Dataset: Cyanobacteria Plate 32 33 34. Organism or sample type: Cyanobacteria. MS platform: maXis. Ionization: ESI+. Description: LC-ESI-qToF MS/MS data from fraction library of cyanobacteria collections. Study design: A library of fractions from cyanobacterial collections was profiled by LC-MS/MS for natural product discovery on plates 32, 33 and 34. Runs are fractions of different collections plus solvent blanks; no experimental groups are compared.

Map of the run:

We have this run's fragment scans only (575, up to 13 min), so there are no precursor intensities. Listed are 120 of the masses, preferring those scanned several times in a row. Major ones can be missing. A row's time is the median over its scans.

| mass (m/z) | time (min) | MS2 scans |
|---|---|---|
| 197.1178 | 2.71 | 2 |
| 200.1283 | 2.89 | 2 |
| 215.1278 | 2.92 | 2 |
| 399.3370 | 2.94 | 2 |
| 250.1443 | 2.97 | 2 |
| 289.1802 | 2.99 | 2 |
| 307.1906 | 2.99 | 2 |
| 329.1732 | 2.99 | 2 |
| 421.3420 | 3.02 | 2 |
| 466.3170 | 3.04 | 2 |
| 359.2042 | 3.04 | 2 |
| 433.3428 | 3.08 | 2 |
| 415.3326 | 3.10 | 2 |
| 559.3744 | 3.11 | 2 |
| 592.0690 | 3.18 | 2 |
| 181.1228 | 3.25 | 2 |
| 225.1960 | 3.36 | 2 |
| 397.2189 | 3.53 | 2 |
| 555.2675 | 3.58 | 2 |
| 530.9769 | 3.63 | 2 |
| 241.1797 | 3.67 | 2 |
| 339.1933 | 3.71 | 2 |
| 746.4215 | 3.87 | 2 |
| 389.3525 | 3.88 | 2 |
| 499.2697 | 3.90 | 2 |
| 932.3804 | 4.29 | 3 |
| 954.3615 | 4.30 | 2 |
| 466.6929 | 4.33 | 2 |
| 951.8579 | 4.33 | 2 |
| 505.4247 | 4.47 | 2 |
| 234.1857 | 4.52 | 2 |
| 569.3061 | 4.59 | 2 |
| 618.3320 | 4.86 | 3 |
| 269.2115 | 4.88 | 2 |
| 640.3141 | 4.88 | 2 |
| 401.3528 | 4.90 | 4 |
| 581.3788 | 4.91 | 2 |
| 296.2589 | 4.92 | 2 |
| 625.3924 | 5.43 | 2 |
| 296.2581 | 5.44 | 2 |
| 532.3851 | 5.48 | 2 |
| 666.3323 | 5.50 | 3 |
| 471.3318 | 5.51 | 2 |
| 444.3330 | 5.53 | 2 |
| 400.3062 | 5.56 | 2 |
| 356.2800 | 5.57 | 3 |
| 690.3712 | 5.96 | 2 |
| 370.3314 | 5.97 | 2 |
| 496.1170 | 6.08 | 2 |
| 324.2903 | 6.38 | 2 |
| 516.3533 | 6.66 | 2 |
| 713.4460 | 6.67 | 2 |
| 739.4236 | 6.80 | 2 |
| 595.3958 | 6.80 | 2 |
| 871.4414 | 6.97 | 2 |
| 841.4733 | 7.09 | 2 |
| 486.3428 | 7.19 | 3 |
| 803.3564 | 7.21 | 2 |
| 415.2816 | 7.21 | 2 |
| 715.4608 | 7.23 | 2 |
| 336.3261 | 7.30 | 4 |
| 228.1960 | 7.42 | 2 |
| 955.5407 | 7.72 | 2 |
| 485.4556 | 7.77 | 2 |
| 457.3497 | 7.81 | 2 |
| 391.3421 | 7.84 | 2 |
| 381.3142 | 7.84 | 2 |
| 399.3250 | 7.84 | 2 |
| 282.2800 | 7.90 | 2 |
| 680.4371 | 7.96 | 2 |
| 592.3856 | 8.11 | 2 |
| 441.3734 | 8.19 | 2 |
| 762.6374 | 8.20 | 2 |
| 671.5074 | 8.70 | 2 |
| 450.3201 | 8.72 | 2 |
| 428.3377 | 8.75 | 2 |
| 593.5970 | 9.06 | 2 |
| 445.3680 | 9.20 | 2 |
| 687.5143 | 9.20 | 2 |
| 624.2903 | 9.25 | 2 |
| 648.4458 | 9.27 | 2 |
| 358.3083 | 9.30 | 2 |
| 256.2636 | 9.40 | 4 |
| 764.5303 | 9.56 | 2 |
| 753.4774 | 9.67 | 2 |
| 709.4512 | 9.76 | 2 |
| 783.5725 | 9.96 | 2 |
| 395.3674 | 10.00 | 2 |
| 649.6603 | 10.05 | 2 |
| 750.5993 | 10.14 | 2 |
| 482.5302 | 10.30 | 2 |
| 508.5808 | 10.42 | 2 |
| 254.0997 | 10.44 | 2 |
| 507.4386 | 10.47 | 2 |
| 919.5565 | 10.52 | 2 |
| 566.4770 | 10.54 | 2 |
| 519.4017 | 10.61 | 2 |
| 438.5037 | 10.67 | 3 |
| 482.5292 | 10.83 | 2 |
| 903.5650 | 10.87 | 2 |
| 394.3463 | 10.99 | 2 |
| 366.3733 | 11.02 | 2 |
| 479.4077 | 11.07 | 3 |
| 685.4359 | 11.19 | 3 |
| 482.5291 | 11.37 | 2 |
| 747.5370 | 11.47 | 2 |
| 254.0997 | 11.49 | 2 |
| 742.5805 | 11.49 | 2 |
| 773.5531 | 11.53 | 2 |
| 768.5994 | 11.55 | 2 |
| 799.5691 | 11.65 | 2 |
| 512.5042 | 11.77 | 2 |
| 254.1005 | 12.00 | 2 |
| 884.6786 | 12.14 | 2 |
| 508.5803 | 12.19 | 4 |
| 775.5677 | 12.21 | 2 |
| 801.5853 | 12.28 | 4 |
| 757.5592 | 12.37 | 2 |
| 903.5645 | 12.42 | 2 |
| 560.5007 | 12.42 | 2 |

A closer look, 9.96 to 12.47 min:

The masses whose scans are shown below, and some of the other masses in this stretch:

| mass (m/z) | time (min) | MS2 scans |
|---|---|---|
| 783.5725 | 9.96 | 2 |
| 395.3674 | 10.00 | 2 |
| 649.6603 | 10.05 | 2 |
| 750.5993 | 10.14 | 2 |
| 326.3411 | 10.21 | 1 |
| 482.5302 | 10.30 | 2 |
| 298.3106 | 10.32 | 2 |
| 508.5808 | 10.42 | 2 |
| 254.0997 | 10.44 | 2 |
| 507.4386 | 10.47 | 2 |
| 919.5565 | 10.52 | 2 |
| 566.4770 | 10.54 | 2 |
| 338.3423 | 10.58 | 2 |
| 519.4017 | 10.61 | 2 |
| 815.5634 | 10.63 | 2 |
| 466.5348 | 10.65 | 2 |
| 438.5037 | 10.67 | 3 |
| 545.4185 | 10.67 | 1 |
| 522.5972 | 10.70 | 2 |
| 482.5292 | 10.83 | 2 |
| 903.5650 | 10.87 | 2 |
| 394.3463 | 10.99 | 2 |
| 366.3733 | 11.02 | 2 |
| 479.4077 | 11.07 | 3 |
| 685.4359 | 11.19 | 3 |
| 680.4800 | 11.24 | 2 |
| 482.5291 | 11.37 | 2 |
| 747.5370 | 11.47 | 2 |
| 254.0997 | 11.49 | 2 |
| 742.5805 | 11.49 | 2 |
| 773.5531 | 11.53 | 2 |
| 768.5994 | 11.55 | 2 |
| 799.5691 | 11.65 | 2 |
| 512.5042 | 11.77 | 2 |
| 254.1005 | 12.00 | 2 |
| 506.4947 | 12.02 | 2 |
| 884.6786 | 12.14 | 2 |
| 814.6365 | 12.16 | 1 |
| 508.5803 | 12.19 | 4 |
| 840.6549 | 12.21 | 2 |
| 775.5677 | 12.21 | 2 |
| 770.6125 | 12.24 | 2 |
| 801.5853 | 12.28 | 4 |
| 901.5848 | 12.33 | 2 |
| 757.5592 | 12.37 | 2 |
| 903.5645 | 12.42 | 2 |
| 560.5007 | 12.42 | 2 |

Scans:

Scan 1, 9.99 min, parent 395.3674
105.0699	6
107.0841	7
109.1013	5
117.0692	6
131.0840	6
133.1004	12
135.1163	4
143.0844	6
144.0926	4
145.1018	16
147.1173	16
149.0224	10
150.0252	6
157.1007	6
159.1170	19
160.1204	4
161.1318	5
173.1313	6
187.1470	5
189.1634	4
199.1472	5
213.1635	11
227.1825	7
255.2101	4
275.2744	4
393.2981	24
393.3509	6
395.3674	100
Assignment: Tentative composition C29H47+.
Peak assignments: 105.0699 = C8H9+; 109.1013 = C8H13+; 117.0692 = C9H9+; 133.1004 = C10H13+; 135.1163 = C10H15+; 143.0844 = C11H11+; 144.0926 = C11H12+•; 145.1018 = C11H13+; 147.1173 = C11H15+; 157.1007 = C12H13+; 159.1170 = C12H15+; 161.1318 = C12H17+; 173.1313 = C13H17+; 187.1470 = C14H19+; 189.1634 = C14H21+; 199.1472 = C15H19+; 213.1635 = C16H21+; 255.2101 = C19H27+; 275.2744 = C20H35+; 395.3674 = C29H47+ precursor

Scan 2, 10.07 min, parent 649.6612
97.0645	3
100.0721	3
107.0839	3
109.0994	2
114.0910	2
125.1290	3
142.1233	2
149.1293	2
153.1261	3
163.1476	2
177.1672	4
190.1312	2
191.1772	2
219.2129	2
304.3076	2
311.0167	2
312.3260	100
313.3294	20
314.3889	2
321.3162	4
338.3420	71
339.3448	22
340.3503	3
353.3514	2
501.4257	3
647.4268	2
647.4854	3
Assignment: Tentative composition C42H85N2O2+.
Peak assignments: 312.3260 = C20H42NO+; 321.3162 = C22H41O+; 338.3420 = C22H44NO+

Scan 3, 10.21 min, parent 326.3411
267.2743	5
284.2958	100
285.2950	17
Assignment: Composition C21H44NO+; not identified further.
Peak assignments: 284.2958 = C18H38NO+
Candidates for C21H43NO [M+H]+, with the chance of each: 18% N-propan-2-yloctadecanamide, CCCCCCCCCCCCCCCCCC(=O)NC(C)C; 5% 16-methyl-N-propan-2-ylheptadecanamide, CC(C)CCCCCCCCCCCCCCC(=O)NC(C)C; 77% not listed

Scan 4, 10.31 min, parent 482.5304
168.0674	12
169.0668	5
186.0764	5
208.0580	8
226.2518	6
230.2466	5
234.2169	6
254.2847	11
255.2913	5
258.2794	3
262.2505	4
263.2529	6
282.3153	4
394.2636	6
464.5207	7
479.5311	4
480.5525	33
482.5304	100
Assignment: Composition C32H68NO+; not identified further. This scan alone may not settle the call.

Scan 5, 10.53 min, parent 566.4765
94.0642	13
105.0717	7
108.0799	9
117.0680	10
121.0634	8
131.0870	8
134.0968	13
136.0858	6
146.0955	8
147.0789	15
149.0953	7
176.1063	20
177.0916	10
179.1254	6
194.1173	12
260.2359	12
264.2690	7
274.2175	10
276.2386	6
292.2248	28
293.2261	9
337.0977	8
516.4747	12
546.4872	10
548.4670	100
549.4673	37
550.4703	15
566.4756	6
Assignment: Ion C34H64NO5+, likely [M+H]+ of C34H63NO5; structure open.
Peak assignments: 94.0642 = C6H8N+; 108.0799 = C7H10N+; 134.0968 = C9H12N+; 146.0955 = C10H12N+; 149.0953 = C10H13O+; 176.1063 = C11H14NO+; 177.0916 = C11H13O2+; 194.1173 = C11H16NO2+; 260.2359 = C18H30N+; 264.2690 = C18H34N+; 274.2175 = C18H28NO+; 548.4670 = C34H62NO4+; 566.4756 = C34H64NO5+ precursor

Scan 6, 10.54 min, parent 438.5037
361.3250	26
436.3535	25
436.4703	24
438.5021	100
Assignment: Tentative composition C30H64N+.

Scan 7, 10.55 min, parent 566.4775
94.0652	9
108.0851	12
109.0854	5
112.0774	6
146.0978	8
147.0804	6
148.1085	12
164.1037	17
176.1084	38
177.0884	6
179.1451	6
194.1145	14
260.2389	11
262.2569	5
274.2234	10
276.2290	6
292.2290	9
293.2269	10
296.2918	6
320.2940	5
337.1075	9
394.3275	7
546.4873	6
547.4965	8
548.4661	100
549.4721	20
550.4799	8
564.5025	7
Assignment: Ion C34H64NO5+, likely [M+H]+ of C34H63NO5; structure open.
Peak assignments: 94.0652 = C6H8N+; 147.0804 = C10H11O+; 260.2389 = C18H30N+; 293.2269 = C22H29+; 320.2940 = C21H38NO+; 548.4661 = C34H62NO4+

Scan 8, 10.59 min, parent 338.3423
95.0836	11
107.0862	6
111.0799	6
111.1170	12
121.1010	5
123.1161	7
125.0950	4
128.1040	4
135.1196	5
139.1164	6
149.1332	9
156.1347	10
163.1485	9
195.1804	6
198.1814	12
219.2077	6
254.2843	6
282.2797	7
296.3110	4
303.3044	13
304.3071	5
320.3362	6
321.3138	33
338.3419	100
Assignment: Likely the lipid FA 22:1 amide (C22H43NO, [M+H]+).
Peak assignments: 107.0862 = C8H11+; 111.0799 = C7H11O+; 111.1170 = C8H15+; 121.1010 = C9H13+; 123.1161 = C9H15+; 125.0950 = C8H13O+; 149.1332 = C11H17+; 163.1485 = C12H19+; 254.2843 = C17H36N+; 282.2797 = C18H36NO+; 303.3044 = C22H39+; 321.3138 = C22H41O+; 338.3419 = C22H44NO+ precursor

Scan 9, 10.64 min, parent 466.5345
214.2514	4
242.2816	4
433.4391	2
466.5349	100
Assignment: Tentative composition C32H68N+. This scan alone may not settle the call.

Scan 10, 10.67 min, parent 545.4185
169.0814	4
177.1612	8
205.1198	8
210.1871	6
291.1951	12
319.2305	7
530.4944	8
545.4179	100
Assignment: Tentative composition C32H58NaO5+. This scan alone may not settle the call.
Peak assignments: 205.1198 = C11H18NaO2+; 291.1951 = C18H27O3+; 545.4179 = C32H58NaO5+ precursor

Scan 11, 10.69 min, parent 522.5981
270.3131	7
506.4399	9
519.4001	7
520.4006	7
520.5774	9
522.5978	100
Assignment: Tentative composition C36H76N+. This scan alone may not settle the call.

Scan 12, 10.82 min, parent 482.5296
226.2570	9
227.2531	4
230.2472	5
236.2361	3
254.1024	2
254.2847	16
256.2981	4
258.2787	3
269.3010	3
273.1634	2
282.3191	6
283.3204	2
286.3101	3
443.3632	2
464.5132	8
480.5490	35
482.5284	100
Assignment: Tentative composition C32H68NO+.

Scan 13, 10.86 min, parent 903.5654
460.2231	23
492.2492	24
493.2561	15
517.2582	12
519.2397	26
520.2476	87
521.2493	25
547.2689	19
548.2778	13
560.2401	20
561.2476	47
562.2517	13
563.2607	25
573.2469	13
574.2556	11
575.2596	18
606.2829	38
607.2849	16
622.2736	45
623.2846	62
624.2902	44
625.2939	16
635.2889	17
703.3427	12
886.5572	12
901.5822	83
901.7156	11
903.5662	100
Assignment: Ion C55H75N4O7+, likely [M+H]+ of C55H74N4O7; structure open. Class: Tetrapyrroles and derivatives.
Peak assignments: 460.2231 = C27H30N3O4+; 492.2492 = C28H34N3O5+; 520.2476 = C34H34NO4+; 561.2476 = C34H33N4O4+; 563.2607 = C31H37N3O7+•; 575.2596 = C32H37N3O7+•; 606.2829 = C38H40NO6+; 623.2846 = C36H39N4O6+; 624.2902 = C36H40N4O6+•; 635.2889 = C37H39N4O6+; 886.5572 = C55H74N4O6+•; 903.5662 = C55H75N4O7+ precursor

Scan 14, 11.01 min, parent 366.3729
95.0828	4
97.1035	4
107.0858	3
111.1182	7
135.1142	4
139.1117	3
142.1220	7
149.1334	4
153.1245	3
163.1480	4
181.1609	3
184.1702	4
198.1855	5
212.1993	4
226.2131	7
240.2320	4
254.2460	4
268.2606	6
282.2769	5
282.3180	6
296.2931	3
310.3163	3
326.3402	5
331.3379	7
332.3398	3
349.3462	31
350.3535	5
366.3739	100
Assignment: A weak lead: FA 24:1 amide, C24H47NO, [M+H]+.
Peak assignments: 107.0858 = C8H11+; 139.1117 = C9H15O+; 142.1220 = C8H16NO+; 149.1334 = C11H17+; 163.1480 = C12H19+; 184.1702 = C11H22NO+; 198.1855 = C12H24NO+; 240.2320 = C15H30NO+; 254.2460 = C16H32NO+; 296.2931 = C19H38NO+; 326.3402 = C21H44NO+; 331.3379 = C24H43+; 349.3462 = C24H45O+; 366.3739 = C24H48NO+ precursor

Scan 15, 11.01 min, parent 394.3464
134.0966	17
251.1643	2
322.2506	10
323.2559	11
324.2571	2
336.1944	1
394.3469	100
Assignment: [M+H]+ of C28H43N; best candidate, uncertain: DODPA, CC(C)(C)CC(C)(C)c1ccc(Nc2ccc(C(C)(C)CC(C)(C)C)cc2)cc1. Class: Benzene and substituted derivatives.
Peak assignments: 134.0966 = C9H12N+; 322.2506 = C23H32N+; 394.3469 = C28H44N+ precursor
Candidates for C28H43N [M+H]+, with the chance of each: 70% DODPA, CC(C)(C)CC(C)(C)c1ccc(Nc2ccc(C(C)(C)CC(C)(C)C)cc2)cc1; 12% CCCCCC(C)(C)c1ccc(Nc2ccc(C(C)(C)CCCCC)cc2)cc1; 4% CCC(C)(C)C(C)(C)c1ccc(Nc2ccc(C(C)(C)C(C)(C)CC)cc2)cc1; 14% not listed

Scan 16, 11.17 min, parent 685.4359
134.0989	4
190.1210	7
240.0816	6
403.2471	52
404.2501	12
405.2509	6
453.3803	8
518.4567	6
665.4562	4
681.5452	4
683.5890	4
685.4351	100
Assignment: Tentative composition C42H63NaO4P+. Another ion of the same compound would help confirm this.

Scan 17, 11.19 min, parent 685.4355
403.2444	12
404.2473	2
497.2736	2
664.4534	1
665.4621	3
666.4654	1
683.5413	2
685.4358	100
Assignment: Tentative composition C42H63NaO4P+. Another ion of the same compound would help confirm this.

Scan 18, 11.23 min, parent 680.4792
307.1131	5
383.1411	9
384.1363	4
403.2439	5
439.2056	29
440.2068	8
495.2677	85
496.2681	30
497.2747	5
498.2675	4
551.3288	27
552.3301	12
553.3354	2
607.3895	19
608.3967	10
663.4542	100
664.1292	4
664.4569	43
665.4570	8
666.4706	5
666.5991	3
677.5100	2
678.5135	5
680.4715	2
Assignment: [M+NH4]+ of C42H63O4P, probably Tris(2,4-di-tert-butylphenyl)phosphate, CC(C)(C)c1ccc(OP(=O)(Oc2ccc(C(C)(C)C)cc2C(C)(C)C)Oc2ccc(C(C)(C)C)cc2C(C)(C)C)c(C(C)(C)C)c1.
Peak assignments: 307.1131 = C23H15O+; 383.1411 = C22H24O4P+; 439.2056 = C26H32O4P+; 495.2677 = C30H40O4P+; 551.3288 = C34H48O4P+; 607.3895 = C38H56O4P+; 608.3967 = C38H57O4P+•; 663.4542 = C42H64O4P+
Candidates for C42H63O4P [M+NH4]+, with the chance of each: 78% Tris(2,4-di-tert-butylphenyl)phosphate, CC(C)(C)c1ccc(OP(=O)(Oc2ccc(C(C)(C)C)cc2C(C)(C)C)Oc2ccc(C(C)(C)C)cc2C(C)(C)C)c(C(C)(C)C)c1; 22% not listed

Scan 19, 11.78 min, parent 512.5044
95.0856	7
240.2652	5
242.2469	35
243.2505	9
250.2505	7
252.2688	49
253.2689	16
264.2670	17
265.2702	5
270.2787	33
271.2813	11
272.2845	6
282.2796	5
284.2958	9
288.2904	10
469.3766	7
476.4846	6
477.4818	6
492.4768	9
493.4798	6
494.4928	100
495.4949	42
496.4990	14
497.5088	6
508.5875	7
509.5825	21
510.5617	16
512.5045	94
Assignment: Ion C32H66NO3+, likely [M+H]+ of C32H65NO3; structure open. Class: Sphingolipids.
Peak assignments: 95.0856 = C7H11+; 242.2469 = C15H32NO+; 252.2688 = C17H34N+; 264.2670 = C18H34N+; 270.2787 = C17H36NO+; 282.2796 = C18H36NO+; 284.2958 = C18H38NO+; 288.2904 = C17H38NO2+; 476.4846 = C32H62NO+; 494.4928 = C32H64NO2+; 512.5045 = C32H66NO3+ precursor

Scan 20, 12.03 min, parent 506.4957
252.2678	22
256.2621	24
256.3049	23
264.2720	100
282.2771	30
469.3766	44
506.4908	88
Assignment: Composition C33H64NO2+; not identified further. This scan alone may not settle the call.

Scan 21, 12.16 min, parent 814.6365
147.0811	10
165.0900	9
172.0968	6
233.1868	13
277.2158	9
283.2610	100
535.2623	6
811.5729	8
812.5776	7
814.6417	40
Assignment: Ion C46H88NO10+, likely [M+NH4]+ of C46H84O10; structure open.
Peak assignments: 147.0811 = C10H11O+; 165.0900 = C10H13O2+; 172.0968 = C8H14NO3+; 277.2158 = C18H29O2+; 283.2610 = C18H35O2+; 814.6417 = C46H88NO10+ precursor
Candidates for C46H84O10 [M+NH4]+, with the chance of each: 45% CCCCCCCCCCCCCCCC(=O)OCCOCCOCCOCCOCCOCCOCCOCCOc1ccc(CCCCCCCC)cc1; 55% not listed

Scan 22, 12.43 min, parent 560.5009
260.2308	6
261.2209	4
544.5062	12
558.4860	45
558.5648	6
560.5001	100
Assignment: Tentative formulas, best first: C36H66NO3+, score 0.16; C31H66N3O5+, score 0.11.

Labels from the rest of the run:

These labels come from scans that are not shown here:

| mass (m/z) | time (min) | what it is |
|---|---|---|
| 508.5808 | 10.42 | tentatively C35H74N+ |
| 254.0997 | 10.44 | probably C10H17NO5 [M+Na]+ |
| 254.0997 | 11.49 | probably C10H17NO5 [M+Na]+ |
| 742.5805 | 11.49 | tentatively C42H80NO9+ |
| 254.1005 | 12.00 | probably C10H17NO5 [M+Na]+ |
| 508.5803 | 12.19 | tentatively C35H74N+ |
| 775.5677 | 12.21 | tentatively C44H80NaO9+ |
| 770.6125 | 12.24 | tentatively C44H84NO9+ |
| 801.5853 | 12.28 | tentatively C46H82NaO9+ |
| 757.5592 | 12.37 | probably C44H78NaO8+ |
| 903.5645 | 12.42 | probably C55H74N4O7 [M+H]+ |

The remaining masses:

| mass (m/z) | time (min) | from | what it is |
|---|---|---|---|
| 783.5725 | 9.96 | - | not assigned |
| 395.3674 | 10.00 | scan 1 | tentatively C29H47+ |
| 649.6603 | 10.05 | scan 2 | tentatively C42H85N2O2+ |
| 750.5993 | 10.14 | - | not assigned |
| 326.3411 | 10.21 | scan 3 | C21H44NO+ |
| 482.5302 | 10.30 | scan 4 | probably C32H68NO+ |
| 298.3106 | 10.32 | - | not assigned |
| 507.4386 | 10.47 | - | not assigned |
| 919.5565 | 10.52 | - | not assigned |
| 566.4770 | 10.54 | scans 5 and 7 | probably C34H63NO5 [M+H]+ |
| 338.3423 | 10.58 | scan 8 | likely FA 22:1 amide, C22H43NO [M+H]+, usually a lab contaminant |
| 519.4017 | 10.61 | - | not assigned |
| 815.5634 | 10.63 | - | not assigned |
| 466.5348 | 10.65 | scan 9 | tentatively C32H68N+ |
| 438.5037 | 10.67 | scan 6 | tentatively C30H64N+ |
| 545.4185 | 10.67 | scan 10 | tentatively C32H58NaO5+ |
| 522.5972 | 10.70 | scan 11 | tentatively C36H76N+ |
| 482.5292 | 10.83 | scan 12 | tentatively C32H68NO+ |
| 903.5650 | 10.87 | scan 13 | probably C55H74N4O7 [M+H]+ |
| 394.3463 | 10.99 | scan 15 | tentatively DODPA, C28H43N [M+H]+, usually a lab contaminant |
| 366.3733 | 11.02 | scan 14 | tentatively FA 24:1 amide, C24H47NO [M+H]+, usually a lab contaminant |
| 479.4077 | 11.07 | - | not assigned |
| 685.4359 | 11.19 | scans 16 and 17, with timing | probably [M+Na]+ of the molecule that gives 680.4800 (likely Tris(2,4-di-tert-butylphenyl)phosphate), usually a lab contaminant |
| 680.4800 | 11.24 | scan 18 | likely Tris(2,4-di-tert-butylphenyl)phosphate, C42H63O4P [M+NH4]+, usually a lab contaminant |
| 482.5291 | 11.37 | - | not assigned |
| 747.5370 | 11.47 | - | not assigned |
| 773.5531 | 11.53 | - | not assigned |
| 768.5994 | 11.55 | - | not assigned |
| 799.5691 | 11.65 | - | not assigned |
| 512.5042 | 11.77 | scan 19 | probably C32H65NO3 [M+H]+ |
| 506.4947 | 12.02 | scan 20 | probably C33H64NO2+ |
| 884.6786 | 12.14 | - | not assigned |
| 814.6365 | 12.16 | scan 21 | probably C46H84O10 [M+NH4]+ |
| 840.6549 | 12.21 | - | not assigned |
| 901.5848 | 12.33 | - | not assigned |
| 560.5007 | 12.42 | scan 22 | not assigned |

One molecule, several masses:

- At 11.24 min, 2 masses probably come from one molecule, likely Tris(2,4-di-tert-butylphenyl)phosphate (C42H63O4P), usually a lab contaminant: 680.4800 [M+NH4]+ and 685.4359 [M+Na]+.